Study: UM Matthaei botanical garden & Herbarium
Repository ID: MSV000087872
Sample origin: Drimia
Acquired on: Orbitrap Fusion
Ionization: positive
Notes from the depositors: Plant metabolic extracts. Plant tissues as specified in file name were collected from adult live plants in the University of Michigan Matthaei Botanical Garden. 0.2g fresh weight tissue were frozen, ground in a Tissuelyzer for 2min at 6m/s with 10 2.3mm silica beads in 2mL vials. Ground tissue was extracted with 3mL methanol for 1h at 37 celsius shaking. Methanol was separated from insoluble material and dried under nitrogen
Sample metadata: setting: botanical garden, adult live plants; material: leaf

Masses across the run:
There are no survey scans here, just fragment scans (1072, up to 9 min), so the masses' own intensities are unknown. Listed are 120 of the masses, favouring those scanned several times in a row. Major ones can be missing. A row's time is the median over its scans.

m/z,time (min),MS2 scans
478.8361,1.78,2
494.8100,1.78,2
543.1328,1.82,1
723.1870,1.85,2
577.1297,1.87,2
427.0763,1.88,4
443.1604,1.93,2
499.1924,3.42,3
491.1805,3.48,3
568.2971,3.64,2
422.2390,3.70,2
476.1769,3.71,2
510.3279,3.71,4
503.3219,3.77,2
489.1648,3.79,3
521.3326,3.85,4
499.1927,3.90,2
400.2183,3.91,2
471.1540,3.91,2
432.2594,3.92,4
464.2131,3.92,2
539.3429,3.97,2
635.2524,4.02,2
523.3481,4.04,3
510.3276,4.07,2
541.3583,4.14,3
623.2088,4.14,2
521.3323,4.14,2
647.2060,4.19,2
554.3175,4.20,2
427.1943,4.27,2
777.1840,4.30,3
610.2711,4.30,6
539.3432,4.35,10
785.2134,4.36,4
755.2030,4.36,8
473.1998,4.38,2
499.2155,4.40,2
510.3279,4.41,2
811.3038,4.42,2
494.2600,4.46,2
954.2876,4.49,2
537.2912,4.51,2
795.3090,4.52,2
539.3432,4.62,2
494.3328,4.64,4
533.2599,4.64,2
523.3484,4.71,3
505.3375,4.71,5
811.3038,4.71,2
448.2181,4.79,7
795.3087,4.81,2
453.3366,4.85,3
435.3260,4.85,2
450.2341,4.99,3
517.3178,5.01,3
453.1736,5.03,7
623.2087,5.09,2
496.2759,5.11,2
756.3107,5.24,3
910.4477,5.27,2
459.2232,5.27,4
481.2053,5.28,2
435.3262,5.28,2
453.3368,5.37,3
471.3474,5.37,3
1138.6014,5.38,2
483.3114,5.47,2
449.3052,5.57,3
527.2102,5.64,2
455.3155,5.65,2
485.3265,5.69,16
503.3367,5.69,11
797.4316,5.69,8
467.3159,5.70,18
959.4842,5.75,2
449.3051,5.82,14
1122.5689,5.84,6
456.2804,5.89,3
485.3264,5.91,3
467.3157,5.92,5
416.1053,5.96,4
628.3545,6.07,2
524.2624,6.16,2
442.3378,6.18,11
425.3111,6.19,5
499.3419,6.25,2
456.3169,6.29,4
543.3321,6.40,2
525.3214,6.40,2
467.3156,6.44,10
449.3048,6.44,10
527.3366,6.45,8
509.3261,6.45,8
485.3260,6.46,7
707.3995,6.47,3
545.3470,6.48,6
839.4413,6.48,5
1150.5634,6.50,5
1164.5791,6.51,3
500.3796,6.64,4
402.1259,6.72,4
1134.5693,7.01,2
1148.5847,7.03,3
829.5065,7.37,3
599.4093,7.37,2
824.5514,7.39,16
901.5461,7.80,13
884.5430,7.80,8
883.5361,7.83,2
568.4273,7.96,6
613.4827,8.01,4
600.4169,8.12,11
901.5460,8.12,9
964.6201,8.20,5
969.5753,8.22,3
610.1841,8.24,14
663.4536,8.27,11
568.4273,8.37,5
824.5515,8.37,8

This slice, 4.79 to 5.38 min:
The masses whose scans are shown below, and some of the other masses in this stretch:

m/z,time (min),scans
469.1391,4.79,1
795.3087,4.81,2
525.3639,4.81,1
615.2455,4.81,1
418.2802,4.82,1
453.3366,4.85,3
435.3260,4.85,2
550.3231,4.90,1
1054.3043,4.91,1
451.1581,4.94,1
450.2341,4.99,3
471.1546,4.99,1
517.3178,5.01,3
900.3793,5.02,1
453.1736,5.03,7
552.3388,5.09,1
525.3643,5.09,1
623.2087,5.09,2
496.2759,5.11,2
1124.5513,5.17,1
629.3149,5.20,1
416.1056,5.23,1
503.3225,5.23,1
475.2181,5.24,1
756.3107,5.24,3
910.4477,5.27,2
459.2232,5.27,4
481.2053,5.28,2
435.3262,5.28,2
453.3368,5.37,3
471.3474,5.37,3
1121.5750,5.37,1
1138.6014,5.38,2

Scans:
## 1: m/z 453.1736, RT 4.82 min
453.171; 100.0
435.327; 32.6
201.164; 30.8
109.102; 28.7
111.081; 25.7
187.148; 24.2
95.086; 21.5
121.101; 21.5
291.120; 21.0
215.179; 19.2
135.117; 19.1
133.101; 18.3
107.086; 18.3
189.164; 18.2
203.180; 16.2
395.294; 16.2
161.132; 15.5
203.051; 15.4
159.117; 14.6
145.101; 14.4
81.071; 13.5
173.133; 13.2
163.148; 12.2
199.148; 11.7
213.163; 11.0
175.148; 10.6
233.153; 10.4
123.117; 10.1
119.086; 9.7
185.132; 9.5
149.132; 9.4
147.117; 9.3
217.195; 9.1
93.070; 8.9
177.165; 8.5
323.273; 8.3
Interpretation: Ion C20H30NaO10+, likely [M+Na]+ of C20H30O10; structure open. This scan alone may not settle the call. Estimated probability 0.92.
Peak formulas, by exact mass: 81.071: C6H9+; 93.070: C7H9+; 95.086: C7H11+; 107.086: C8H11+; 109.102: C8H13+; 111.081: C7H11O+; 119.086: C9H11+; 121.101: C9H13+; 123.117: C9H15+; 133.101: C10H13+; 135.117: C10H15+; 145.101: C11H13+; 147.117: C11H15+; 149.132: C11H17+; 159.117: C12H15+; 161.132: C12H17+; 163.148: C12H19+; 173.133: C13H17+; 175.148: C13H19+; 177.165: C13H21+; 185.132: C14H17+; 187.148: C14H19+; 189.164: C14H21+; 199.148: C15H19+; 201.164: C15H21+; 203.180: C15H23+; 213.163: C16H21+; 215.179: C16H23+; 217.195: C16H25+; 233.153: C15H21O2+; 291.120: C14H20NaO5+; 453.171: C20H30NaO10+ precursor

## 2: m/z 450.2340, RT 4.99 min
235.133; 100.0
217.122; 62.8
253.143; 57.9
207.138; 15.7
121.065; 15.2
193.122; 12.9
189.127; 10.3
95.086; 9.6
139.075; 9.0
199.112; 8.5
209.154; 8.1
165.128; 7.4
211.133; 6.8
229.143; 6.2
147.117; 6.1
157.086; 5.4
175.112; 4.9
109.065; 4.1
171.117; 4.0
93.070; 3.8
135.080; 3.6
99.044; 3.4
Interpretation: Level 3: related to the [M+NH4]+ ion of Atractyloside A, CC(C)(OC1OC(CO)C(O)C(O)C1O)C1CCC(O)(CO)C2CC(=O)C(C)(O)C2C1, with -CH4 (-16.0313 Da). Formula C20H32O10, [M+NH4]+. The link is tentative.
Peak formulas, by exact mass: 93.070: C7H9+; 95.086: C7H11+; 109.065: C7H9O+; 121.065: C8H9O+; 135.080: C9H11O+; 147.117: C11H15+; 171.117: C13H15+; 175.112: C12H15O+; 189.127: C13H17O+; 199.112: C14H15O+; 207.138: C13H19O2+; 217.122: C14H17O2+; 235.133: C14H19O3+; 253.143: C14H21O4+

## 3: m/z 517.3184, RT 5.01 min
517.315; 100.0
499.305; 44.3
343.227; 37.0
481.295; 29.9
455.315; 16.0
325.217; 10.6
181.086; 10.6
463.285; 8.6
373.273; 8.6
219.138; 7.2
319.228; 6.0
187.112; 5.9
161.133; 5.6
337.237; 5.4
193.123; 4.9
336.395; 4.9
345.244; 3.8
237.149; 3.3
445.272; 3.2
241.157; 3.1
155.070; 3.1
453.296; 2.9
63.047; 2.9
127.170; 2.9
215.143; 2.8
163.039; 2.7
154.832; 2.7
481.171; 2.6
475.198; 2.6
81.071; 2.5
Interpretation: Ion formula C30H45O7+; adduct and structure open. Estimated probability 0.97.
Peak formulas, by exact mass: 81.071: C6H9+; 155.070: C8H11O3+; 161.133: C12H17+; 163.039: C9H7O3+; 181.086: C10H13O3+; 187.112: C13H15O+; 193.123: C12H17O2+; 215.143: C15H19O+; 219.138: C14H19O2+; 237.149: C14H21O3+; 319.228: C20H31O3+; 325.217: C22H29O2+; 337.237: C20H33O4+; 343.227: C22H31O3+; 345.244: C22H33O3+; 373.273: C24H37O3+; 445.272: C30H37O3+; 455.315: C29H43O4+ loss of CH2O3; 463.285: C30H39O4+ loss of 3 H2O; 481.295: C30H41O5+ loss of 2 H2O; 499.305: C30H43O6+ loss of H2O; 517.315: C30H45O7+ precursor

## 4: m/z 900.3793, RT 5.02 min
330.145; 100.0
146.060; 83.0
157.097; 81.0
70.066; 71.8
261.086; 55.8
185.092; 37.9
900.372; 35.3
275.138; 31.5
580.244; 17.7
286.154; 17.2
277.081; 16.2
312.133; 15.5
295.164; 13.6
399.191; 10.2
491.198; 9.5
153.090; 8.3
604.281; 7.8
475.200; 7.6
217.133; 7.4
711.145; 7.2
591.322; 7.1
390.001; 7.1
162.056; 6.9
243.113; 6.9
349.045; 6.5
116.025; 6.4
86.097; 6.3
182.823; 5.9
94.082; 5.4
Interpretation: Ion C45H54N7O13+, likely [M+H]+ of C45H53N7O13; structure open. Estimated probability 0.75.
Peak formulas, by exact mass: 70.066: C4H8N+; 86.097: C5H12N+; 146.060: C9H8NO+; 157.097: C7H13N2O2+; 185.092: C8H13N2O3+; 243.113: C14H15N2O2+; 330.145: C17H20N3O4+; 900.372: C45H54N7O13+ precursor

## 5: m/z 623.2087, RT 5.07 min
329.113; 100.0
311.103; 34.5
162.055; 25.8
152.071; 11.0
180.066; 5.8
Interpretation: Ion formula C28H35N2O14+; adduct and structure open. Estimated probability 0.92.
Peak formulas, by exact mass: 152.071: C8H10NO2+; 162.055: C9H8NO2+; 180.066: C9H10NO3+; 311.103: C17H15N2O4+; 329.113: C17H17N2O5+

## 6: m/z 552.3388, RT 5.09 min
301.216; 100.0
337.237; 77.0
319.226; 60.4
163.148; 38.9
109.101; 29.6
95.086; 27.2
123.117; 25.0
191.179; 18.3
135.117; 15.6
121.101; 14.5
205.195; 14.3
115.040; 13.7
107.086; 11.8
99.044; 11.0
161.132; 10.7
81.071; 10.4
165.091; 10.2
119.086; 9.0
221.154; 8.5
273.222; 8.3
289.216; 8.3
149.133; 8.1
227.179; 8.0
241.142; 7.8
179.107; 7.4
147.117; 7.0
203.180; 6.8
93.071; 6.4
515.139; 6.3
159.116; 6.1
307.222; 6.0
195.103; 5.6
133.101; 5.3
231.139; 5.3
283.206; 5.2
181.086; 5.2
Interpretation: Fragments with one fitting formula: 163.148 C12H19+, 161.132 C12H17+, 159.116 C12H15+, 149.133 C11H17+, 147.117 C11H15+, 135.117 C10H15+, 133.101 C10H13+, 123.117 C9H15+, 121.101 C9H13+, 119.086 C9H11+, 115.040 C5H7O3+, 109.101 C8H13+, 107.086 C8H11+, 99.044 C5H7O2+, 95.086 C7H11+, 93.071 C7H9+, 81.071 C6H9+.

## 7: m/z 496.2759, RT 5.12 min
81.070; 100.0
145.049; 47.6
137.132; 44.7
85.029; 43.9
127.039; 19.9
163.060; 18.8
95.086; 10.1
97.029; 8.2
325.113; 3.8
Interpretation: [M+NH4]+ of C22H38O11; a weak lead is Jasminoside N, CC(C)=CCCC(C)=CCOC1OC(COC2OC(CO)C(O)C(O)C2O)C(O)C(O)C1O or something close to it. Estimated probability 0.51. Class: Prenol lipids.
Peak formulas, by exact mass: 81.070: C6H9+; 85.029: C4H5O2+; 95.086: C7H11+; 97.029: C5H5O2+; 127.039: C6H7O3+; 137.132: C10H17+; 145.049: C6H9O4+; 163.060: C6H11O5+
Structure candidates for C22H38O11 [M+NH4]+, most likely first: Jasminoside N, CC(C)=CCCC(C)=CCOC1OC(COC2OC(CO)C(O)C(O)C2O)C(O)C(O)C1O, p=0.12; C=CC(C)(CCC=C(C)C)OC1OC(CO)C(OC2OC(CO)C(O)C(O)C2O)C(O)C1O, p=0.09; CC(C)=CCCC(C)=CCOC1OC(CO)C(OC2OC(CO)C(O)C(O)C2O)C(O)C1O, p=0.06; C=CC(C)(CCC=C(C)C)OC1OC(COC2OC(CO)C(O)C(O)C2O)C(O)C(O)C1O (in silico), p=0.03; not listed, p=0.70

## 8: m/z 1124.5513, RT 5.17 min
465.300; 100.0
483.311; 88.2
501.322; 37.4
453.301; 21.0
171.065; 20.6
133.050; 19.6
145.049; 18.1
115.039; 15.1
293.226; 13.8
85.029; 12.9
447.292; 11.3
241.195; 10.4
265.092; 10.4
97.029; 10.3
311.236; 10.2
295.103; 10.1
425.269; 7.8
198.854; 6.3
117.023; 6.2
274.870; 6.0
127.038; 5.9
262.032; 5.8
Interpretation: Best ion formula, uncertain: C52H86NO25+. This ion alone may not settle the call. Estimated probability 0.88.
Peak formulas, by exact mass: 85.029: C4H5O2+; 97.029: C5H5O2+; 115.039: C5H7O3+; 127.038: C6H7O3+; 133.050: C5H9O4+; 145.049: C6H9O4+; 171.065: C8H11O4+; 241.195: C18H25+; 265.092: C10H17O8+; 293.226: C22H29+; 295.103: C11H19O9+; 311.236: C22H31O+; 425.269: C27H37O4+; 453.301: C29H41O4+; 465.300: C30H41O4+; 483.311: C30H43O5+; 501.322: C30H45O6+

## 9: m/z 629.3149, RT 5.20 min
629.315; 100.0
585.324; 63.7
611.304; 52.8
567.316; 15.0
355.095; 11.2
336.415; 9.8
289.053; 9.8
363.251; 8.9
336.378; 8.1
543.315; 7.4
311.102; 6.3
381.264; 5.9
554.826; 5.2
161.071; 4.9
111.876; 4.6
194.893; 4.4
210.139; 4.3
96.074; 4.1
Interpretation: Best ion formula, uncertain: C29H50NaO13+. This scan alone may not settle the call. Estimated probability 0.72.
Peak formulas, by exact mass: 289.053: C9H14NaO9+; 363.251: C20H36NaO4+; 381.264: C22H37O5+; 543.315: C26H48NaO10+ loss of C3H2O3; 567.316: C28H48NaO10+ loss of CH2O3; 585.324: C28H50NaO11+ loss of CO2; 611.304: C29H48NaO12+ loss of H2O; 629.315: C29H50NaO13+ precursor

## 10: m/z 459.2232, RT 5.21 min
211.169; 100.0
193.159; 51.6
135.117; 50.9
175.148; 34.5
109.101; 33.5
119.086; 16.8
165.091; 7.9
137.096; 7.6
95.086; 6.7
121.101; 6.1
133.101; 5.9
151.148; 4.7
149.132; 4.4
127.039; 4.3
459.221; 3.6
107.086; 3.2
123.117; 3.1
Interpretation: [M+H]+ of C22H34O10; a weak lead is CC1=CC(=O)CC(C)(C)C1CCC(C)OC1OC(COC(=O)CC(=O)O)C(O)C(O)C1O or something close to it. Estimated probability 0.70. Class: Fatty Acyls.
Peak formulas, by exact mass: 95.086: C7H11+; 109.101: C8H13+; 119.086: C9H11+; 121.101: C9H13+; 127.039: C6H7O3+; 133.101: C10H13+; 135.117: C10H15+; 137.096: C9H13O+; 149.132: C11H17+; 151.148: C11H19+; 165.091: C10H13O2+; 175.148: C13H19+; 193.159: C13H21O+; 211.169: C13H23O2+; 459.221: C22H35O10+ precursor

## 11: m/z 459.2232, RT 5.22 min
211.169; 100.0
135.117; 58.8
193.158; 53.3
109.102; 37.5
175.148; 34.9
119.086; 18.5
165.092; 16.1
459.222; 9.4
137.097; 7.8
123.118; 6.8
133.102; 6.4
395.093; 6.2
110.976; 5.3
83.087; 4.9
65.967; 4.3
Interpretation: [M+H]+ of C22H34O10; a weak lead is CC1=CC(=O)CC(C)(C)C1CCC(C)OC1OC(COC(=O)CC(=O)O)C(O)C(O)C1O or something close to it. Estimated probability 0.68.
Peak formulas, by exact mass: 109.102: C8H13+; 119.086: C9H11+; 123.118: C9H15+; 133.102: C10H13+; 135.117: C10H15+; 137.097: C9H13O+; 165.092: C10H13O2+; 175.148: C13H19+; 193.158: C13H21O+; 211.169: C13H23O2+; 459.222: C22H35O10+ precursor

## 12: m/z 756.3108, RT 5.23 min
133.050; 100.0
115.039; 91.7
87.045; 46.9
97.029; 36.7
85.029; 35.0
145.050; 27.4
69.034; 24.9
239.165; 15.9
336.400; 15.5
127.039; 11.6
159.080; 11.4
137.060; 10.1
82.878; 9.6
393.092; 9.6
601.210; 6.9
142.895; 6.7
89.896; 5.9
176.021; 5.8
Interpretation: Best ion formula, uncertain: C35H50NO17+. This scan alone may not settle the call. Estimated probability 0.69.
Peak formulas, by exact mass: 69.034: C4H5O+; 85.029: C4H5O2+; 87.045: C4H7O2+; 97.029: C5H5O2+; 115.039: C5H7O3+; 127.039: C6H7O3+; 133.050: C5H9O4+; 137.060: C8H9O2+; 145.050: C6H9O4+; 159.080: C11H11O+; 239.165: C14H23O3+

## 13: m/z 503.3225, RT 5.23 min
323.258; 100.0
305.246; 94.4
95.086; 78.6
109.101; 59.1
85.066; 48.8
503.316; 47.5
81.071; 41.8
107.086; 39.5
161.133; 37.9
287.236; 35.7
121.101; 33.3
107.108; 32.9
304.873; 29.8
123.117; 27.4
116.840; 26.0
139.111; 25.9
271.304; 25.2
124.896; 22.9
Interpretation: Best ion formula, uncertain: C26H47O9+. Estimated probability 0.73.
Peak formulas, by exact mass: 81.071: C6H9+; 85.066: C5H9O+; 95.086: C7H11+; 107.086: C8H11+; 109.101: C8H13+; 121.101: C9H13+; 123.117: C9H15+; 139.111: C9H15O+; 161.133: C12H17+; 305.246: C20H33O2+; 323.258: C20H35O3+; 503.316: C26H47O9+ precursor

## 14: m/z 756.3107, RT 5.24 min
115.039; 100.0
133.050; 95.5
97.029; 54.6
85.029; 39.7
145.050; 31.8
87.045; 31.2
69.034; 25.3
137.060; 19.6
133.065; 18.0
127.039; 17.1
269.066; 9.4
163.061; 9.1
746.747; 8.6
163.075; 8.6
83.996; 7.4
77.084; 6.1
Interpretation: Best ion formula, uncertain: C35H50NO17+. This scan alone may not settle the call. Estimated probability 0.73.
Peak formulas, by exact mass: 69.034: C4H5O+; 85.029: C4H5O2+; 87.045: C4H7O2+; 97.029: C5H5O2+; 115.039: C5H7O3+; 127.039: C6H7O3+; 133.050: C5H9O4+; 133.065: C9H9O+; 137.060: C8H9O2+; 145.050: C6H9O4+; 163.061: C6H11O5+; 163.075: C10H11O2+; 269.066: C12H13O7+

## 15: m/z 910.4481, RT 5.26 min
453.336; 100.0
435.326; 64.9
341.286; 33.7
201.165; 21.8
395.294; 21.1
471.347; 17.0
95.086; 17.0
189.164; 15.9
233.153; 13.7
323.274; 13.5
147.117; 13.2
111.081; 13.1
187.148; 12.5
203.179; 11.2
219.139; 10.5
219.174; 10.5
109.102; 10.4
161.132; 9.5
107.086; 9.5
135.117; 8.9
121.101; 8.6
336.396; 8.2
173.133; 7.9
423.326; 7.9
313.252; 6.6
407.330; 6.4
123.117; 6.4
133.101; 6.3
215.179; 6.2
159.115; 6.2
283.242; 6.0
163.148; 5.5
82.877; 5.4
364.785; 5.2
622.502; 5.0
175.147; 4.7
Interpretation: Ion C42H72NO18S+, likely [M+NH4]+ of C42H68O18S; structure open. Estimated probability 0.79.
Peak formulas, by exact mass: 95.086: C7H11+; 107.086: C8H11+; 109.102: C8H13+; 111.081: C7H11O+; 121.101: C9H13+; 123.117: C9H15+; 133.101: C10H13+; 135.117: C10H15+; 147.117: C11H15+; 161.132: C12H17+; 163.148: C12H19+; 173.133: C13H17+; 187.148: C14H19+; 189.164: C14H21+; 201.165: C15H21+; 203.179: C15H23+; 215.179: C16H23+; 219.139: C14H19O2+; 219.174: C15H23O+; 233.153: C15H21O2+; 283.242: C21H31+; 313.252: C22H33O+; 323.274: C24H35+; 341.286: C24H37O+; 395.294: C27H39O2+; 407.330: C29H43O+; 423.326: C29H43O2+; 435.326: C30H43O2+; 453.336: C30H45O3+; 471.347: C30H47O4+

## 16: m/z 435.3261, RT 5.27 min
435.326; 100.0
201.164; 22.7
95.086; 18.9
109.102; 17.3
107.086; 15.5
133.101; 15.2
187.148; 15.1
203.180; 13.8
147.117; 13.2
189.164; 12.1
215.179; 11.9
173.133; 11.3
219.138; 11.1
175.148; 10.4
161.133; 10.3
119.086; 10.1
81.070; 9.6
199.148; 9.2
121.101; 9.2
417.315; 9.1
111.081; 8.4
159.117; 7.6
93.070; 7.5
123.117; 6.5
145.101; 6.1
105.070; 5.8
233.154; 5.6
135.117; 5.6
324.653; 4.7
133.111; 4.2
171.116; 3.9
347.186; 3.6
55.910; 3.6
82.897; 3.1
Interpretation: Ion formula C30H43O2+; adduct and structure open. Estimated probability 1.00.
Peak formulas, by exact mass: 81.070: C6H9+; 93.070: C7H9+; 95.086: C7H11+; 105.070: C8H9+; 107.086: C8H11+; 109.102: C8H13+; 111.081: C7H11O+; 119.086: C9H11+; 121.101: C9H13+; 123.117: C9H15+; 133.101: C10H13+; 135.117: C10H15+; 145.101: C11H13+; 147.117: C11H15+; 159.117: C12H15+; 161.133: C12H17+; 173.133: C13H17+; 175.148: C13H19+; 187.148: C14H19+; 189.164: C14H21+; 199.148: C15H19+; 201.164: C15H21+; 203.180: C15H23+; 215.179: C16H23+; 219.138: C14H19O2+; 233.154: C15H21O2+; 417.315: C30H41O+ loss of H2O; 435.326: C30H43O2+ precursor

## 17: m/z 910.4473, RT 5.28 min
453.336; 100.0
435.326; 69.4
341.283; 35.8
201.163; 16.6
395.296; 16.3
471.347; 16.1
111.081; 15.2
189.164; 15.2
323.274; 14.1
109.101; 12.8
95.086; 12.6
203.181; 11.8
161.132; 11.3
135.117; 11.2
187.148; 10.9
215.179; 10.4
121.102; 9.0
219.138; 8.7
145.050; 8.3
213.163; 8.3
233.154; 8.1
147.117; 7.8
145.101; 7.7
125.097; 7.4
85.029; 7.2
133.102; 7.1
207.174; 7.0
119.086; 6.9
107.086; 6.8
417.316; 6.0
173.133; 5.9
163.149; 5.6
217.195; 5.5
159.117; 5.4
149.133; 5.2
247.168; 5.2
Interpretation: Ion C42H72NO18S+, likely [M+NH4]+ of C42H68O18S; structure open. Estimated probability 0.78.
Peak formulas, by exact mass: 85.029: C4H5O2+; 95.086: C7H11+; 107.086: C8H11+; 109.101: C8H13+; 111.081: C7H11O+; 119.086: C9H11+; 121.102: C9H13+; 125.097: C8H13O+; 133.102: C10H13+; 135.117: C10H15+; 145.050: C6H9O4+; 145.101: C11H13+; 147.117: C11H15+; 149.133: C11H17+; 159.117: C12H15+; 161.132: C12H17+; 163.149: C12H19+; 173.133: C13H17+; 187.148: C14H19+; 189.164: C14H21+; 201.163: C15H21+; 203.181: C15H23+; 207.174: C14H23O+; 213.163: C16H21+; 215.179: C16H23+; 217.195: C16H25+; 219.138: C14H19O2+; 233.154: C15H21O2+; 247.168: C16H23O2+; 323.274: C24H35+; 341.283: C24H37O+; 395.296: C27H39O2+; 417.316: C30H41O+; 435.326: C30H43O2+; 453.336: C30H45O3+; 471.347: C30H47O4+

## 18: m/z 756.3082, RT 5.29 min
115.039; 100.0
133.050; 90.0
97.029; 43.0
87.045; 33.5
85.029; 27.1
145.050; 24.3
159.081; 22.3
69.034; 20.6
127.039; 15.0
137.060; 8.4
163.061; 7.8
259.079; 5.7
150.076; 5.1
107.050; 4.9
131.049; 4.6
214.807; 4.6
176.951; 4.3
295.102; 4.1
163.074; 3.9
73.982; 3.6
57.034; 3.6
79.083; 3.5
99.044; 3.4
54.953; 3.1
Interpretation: Ion C35H50NO17+, likely [M+NH4]+ of C35H46O17; structure open. This scan alone may not settle the call. Estimated probability 0.82.
Peak formulas, by exact mass: 69.034: C4H5O+; 85.029: C4H5O2+; 87.045: C4H7O2+; 97.029: C5H5O2+; 107.050: C7H7O+; 115.039: C5H7O3+; 127.039: C6H7O3+; 131.049: C9H7O+; 133.050: C5H9O4+; 137.060: C8H9O2+; 145.050: C6H9O4+; 150.076: C5H12NO4+; 159.081: C11H11O+; 163.061: C6H11O5+; 295.102: C11H19O9+

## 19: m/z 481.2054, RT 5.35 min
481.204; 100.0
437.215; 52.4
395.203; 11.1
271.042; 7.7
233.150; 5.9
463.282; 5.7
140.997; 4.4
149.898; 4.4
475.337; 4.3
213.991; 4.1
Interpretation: Elutes with scan 10, and the two masses fit one molecule, C22H34O10, as [M+H]+ there and [M+Na]+ here. The ion is then C22H34NaO10+.
Peak formulas, by exact mass: 271.042: C9H12NaO8+; 395.203: C19H32NaO7+ loss of C3H2O3; 437.215: C21H34NaO8+ loss of CO2; 481.204: C22H34NaO10+ precursor
Structure candidates for C22H34O10 [M+Na]+, most likely first: CC1=CC(=O)CC(C)(C)C1CCC(C)OC1OC(COC(=O)CC(=O)O)C(O)C(O)C1O, p=0.29; not listed, p=0.71

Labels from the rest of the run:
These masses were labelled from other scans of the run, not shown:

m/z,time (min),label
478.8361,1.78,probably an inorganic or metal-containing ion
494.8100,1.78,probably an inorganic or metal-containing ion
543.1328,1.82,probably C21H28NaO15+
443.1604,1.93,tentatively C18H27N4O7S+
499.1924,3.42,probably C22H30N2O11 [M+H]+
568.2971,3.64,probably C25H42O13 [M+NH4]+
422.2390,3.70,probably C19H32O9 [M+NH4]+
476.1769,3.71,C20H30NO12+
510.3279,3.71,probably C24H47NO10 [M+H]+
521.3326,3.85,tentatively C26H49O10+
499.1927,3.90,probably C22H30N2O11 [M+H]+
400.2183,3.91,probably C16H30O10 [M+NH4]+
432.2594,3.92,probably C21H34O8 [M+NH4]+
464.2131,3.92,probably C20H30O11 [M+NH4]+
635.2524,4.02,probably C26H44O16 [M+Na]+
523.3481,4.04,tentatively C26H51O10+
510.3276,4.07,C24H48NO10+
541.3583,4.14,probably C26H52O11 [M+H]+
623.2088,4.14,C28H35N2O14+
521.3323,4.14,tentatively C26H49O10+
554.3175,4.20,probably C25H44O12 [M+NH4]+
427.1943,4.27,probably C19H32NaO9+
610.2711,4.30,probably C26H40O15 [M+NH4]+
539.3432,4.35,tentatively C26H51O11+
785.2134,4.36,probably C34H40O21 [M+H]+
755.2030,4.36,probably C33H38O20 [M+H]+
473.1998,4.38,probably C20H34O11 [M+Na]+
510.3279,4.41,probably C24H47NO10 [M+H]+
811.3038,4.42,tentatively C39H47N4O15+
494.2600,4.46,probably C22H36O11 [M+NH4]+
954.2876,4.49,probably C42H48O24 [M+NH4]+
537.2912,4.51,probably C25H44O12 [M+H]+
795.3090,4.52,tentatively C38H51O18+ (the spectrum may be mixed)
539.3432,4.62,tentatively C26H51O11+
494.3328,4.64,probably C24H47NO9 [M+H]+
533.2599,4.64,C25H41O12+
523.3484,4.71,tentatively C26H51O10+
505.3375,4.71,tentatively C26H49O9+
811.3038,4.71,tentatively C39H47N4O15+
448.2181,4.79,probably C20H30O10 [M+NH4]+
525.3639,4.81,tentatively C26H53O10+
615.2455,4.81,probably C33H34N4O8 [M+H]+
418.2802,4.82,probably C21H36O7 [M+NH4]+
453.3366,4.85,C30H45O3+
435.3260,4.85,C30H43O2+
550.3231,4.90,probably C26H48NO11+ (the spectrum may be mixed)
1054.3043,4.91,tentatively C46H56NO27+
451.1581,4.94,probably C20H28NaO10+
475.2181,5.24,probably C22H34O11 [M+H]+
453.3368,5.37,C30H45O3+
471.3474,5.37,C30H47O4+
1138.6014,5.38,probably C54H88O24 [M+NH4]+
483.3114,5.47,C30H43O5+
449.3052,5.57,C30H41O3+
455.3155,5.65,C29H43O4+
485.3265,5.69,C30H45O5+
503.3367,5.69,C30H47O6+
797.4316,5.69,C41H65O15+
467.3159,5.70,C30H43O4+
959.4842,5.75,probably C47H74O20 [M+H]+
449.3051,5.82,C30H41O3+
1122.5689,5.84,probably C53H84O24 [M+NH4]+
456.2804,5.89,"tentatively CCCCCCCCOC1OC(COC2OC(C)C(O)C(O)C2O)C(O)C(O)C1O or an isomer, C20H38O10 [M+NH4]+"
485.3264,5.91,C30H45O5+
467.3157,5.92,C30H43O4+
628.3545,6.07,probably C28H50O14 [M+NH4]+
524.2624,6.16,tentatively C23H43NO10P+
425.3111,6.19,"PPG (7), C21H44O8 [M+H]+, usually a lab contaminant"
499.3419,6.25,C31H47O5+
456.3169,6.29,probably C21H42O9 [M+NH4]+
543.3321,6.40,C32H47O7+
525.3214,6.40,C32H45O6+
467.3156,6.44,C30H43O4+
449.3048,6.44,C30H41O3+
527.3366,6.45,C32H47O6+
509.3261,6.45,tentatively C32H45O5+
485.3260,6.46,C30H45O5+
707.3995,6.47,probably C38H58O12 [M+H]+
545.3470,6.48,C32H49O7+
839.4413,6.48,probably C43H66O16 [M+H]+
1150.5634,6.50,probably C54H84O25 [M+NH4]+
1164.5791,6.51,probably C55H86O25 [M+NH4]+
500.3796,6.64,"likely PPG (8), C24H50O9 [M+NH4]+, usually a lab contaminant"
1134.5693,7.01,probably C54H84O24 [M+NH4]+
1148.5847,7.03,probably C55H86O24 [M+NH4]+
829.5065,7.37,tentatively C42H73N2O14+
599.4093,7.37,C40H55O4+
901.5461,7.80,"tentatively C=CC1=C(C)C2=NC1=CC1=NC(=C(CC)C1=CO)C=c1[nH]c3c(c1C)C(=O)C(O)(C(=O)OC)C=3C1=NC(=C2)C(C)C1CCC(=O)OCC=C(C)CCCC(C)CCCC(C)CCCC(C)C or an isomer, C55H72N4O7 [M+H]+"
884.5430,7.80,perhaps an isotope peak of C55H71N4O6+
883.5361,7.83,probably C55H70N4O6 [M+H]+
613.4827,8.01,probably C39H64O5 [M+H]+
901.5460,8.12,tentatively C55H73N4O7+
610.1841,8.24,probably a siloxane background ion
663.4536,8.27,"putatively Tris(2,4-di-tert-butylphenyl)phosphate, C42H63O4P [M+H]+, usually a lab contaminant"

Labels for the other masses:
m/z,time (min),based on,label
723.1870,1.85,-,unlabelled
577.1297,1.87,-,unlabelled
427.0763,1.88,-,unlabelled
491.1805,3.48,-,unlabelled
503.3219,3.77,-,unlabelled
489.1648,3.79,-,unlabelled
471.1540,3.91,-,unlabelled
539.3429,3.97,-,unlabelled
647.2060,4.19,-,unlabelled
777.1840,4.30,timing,probably [M+Na]+ of the molecule that gives 755.2030 (C33H38O20)
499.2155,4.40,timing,probably [M+Na]+ of the molecule that gives 494.2600 (C22H36O11)
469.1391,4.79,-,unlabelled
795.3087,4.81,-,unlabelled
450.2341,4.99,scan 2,probably C20H32O10 [M+NH4]+
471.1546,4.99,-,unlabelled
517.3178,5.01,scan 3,C30H45O7+
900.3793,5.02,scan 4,probably C45H53N7O13 [M+H]+
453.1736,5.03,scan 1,probably C20H30O10 [M+Na]+
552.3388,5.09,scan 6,unlabelled
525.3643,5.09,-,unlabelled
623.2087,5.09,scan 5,C28H35N2O14+
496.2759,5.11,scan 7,"tentatively Jasminoside N or an isomer, C22H38O11 [M+NH4]+"
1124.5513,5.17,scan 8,tentatively C52H86NO25+
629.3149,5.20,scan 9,tentatively C29H50NaO13+
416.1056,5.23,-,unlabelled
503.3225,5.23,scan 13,tentatively C26H47O9+
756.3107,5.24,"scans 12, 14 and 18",probably C35H46O17 [M+NH4]+
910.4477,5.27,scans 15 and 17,probably C42H68O18S [M+NH4]+
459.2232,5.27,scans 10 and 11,"tentatively CC1=CC(=O)CC(C)(C)C1CCC(C)OC1OC(COC(=O)CC(=O)O)C(O)C(O)C1O or an isomer, C22H34O10 [M+H]+"
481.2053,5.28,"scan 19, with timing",probably [M+Na]+ of the molecule that gives 459.2232 (C22H34O10)
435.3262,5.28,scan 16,C30H43O2+
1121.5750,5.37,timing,probably [M+H]+ of the molecule that gives 1138.6014 (C54H88O24)
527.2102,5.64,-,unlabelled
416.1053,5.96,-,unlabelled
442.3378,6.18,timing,"probably [M+NH4]+ of the molecule that gives 425.3111 (PPG (7)), usually a lab contaminant"
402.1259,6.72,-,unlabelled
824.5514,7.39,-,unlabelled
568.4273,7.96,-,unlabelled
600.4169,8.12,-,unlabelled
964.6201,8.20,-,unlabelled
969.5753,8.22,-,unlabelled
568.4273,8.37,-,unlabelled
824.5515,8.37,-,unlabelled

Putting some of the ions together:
- At 4.36 min, 2 masses probably come from one molecule, C33H38O20: 755.2030 [M+H]+ and 777.1840 [M+Na]+.
- At 4.46 min, 2 masses probably come from one molecule, C22H36O11: 494.2600 [M+NH4]+ and 499.2155 [M+Na]+.
- At 5.27 min, 2 masses probably come from one molecule, tentatively CC1=CC(=O)CC(C)(C)C1CCC(C)OC1OC(COC(=O)CC(=O)O)C(O)C(O)C1O or an isomer (C22H34O10): 459.2232 [M+H]+ and 481.2053 [M+Na]+.
- At 5.38 min, 2 masses probably come from one molecule, C54H88O24: 1138.6014 [M+NH4]+ and 1121.5750 [M+H]+.
- At 6.19 min, 2 masses probably come from one molecule, PPG (7) (C21H44O8), usually a lab contaminant: 425.3111 [M+H]+ and 442.3378 [M+NH4]+.